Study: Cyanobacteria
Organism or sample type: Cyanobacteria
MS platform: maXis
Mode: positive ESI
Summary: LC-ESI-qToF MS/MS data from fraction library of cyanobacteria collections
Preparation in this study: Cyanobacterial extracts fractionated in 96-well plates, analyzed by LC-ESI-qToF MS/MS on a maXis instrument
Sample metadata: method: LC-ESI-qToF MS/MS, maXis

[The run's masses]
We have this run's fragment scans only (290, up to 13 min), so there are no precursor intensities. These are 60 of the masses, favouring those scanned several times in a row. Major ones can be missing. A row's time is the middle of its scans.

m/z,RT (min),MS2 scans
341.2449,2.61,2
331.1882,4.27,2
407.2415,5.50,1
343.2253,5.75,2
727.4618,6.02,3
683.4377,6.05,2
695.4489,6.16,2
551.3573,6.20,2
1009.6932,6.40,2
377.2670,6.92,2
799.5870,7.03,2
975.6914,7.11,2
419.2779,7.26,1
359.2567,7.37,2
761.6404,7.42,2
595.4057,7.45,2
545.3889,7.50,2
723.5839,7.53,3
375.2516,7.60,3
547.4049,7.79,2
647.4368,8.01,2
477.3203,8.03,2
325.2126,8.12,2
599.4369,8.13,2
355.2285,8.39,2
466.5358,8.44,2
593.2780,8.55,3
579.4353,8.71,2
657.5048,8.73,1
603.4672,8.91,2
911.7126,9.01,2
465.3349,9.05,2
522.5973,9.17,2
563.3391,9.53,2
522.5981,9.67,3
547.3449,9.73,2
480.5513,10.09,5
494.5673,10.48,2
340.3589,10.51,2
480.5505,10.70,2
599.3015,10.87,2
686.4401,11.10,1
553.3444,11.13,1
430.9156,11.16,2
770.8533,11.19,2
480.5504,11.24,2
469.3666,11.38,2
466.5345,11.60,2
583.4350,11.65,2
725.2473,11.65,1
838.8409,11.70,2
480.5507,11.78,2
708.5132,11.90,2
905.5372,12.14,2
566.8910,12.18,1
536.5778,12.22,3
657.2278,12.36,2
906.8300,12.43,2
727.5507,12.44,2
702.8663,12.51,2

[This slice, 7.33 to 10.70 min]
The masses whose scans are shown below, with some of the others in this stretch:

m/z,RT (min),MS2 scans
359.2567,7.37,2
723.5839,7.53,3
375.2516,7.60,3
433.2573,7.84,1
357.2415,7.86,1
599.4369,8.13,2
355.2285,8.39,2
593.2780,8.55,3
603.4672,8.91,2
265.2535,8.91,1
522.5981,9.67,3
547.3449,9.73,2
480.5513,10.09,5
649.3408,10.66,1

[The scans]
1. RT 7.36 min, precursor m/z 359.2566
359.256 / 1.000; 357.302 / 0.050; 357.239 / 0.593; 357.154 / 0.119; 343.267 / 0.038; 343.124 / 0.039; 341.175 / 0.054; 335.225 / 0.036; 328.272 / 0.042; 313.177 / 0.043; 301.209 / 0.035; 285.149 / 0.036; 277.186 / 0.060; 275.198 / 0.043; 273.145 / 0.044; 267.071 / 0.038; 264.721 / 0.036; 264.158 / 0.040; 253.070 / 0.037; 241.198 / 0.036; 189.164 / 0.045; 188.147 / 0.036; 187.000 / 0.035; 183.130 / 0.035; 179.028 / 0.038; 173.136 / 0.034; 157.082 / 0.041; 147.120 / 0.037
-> Best ion formula, uncertain: C21H36NaO3+. This ion alone may not settle the call.

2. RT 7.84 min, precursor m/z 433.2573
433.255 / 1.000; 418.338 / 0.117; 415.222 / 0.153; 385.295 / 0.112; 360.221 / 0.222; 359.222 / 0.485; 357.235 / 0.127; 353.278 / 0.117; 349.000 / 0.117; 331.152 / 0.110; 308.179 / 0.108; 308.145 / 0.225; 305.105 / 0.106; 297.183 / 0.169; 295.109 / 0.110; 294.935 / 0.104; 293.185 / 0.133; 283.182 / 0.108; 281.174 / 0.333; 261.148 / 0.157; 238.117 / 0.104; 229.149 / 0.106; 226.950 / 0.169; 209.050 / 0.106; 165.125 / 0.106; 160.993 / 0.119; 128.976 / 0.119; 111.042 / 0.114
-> Best ion formula, uncertain: C23H38NaO6+. This scan alone may not settle the call.

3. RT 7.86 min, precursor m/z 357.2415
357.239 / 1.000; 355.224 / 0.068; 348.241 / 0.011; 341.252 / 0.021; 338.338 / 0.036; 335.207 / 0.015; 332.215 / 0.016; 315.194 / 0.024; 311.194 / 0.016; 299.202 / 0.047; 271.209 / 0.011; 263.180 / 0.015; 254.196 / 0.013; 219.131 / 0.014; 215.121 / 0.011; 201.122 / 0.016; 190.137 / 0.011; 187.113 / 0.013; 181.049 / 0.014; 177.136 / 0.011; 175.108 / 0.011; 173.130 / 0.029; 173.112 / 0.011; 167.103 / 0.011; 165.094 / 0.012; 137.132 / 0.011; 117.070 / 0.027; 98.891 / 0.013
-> Best ion formula, uncertain: C21H34NaO3+. This ion alone may not settle the call.

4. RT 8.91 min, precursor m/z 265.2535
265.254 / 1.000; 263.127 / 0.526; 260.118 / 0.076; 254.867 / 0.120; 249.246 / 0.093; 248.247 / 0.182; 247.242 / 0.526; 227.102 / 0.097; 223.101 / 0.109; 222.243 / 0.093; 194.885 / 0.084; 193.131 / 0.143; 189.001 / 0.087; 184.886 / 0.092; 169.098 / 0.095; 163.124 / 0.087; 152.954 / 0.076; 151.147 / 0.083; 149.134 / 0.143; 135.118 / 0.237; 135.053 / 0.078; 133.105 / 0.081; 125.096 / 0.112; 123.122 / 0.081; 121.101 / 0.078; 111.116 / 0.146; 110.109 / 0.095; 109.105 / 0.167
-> Best ion formula, uncertain: C18H33O+.

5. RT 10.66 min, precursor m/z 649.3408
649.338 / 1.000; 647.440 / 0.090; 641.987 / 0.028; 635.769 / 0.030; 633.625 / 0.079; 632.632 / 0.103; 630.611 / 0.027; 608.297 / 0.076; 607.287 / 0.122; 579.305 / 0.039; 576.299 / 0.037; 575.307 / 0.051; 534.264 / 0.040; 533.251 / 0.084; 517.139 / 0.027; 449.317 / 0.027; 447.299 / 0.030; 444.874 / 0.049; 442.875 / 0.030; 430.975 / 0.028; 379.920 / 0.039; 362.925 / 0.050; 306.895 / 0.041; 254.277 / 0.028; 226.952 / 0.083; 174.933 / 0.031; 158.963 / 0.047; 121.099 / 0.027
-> Best ion formula, uncertain: C29H54NaO14+. The call may need more than this one scan.

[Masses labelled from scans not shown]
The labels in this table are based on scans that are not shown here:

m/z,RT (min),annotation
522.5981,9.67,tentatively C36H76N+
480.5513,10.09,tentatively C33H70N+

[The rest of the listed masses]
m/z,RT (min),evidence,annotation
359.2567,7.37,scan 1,tentatively C21H36NaO3+
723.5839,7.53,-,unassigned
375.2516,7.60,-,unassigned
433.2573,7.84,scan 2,tentatively C23H38NaO6+
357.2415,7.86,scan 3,tentatively C21H34NaO3+
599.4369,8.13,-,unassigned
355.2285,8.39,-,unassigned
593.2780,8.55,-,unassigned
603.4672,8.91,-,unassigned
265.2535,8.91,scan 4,tentatively C18H33O+
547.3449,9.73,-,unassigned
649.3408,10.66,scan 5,tentatively C29H54NaO14+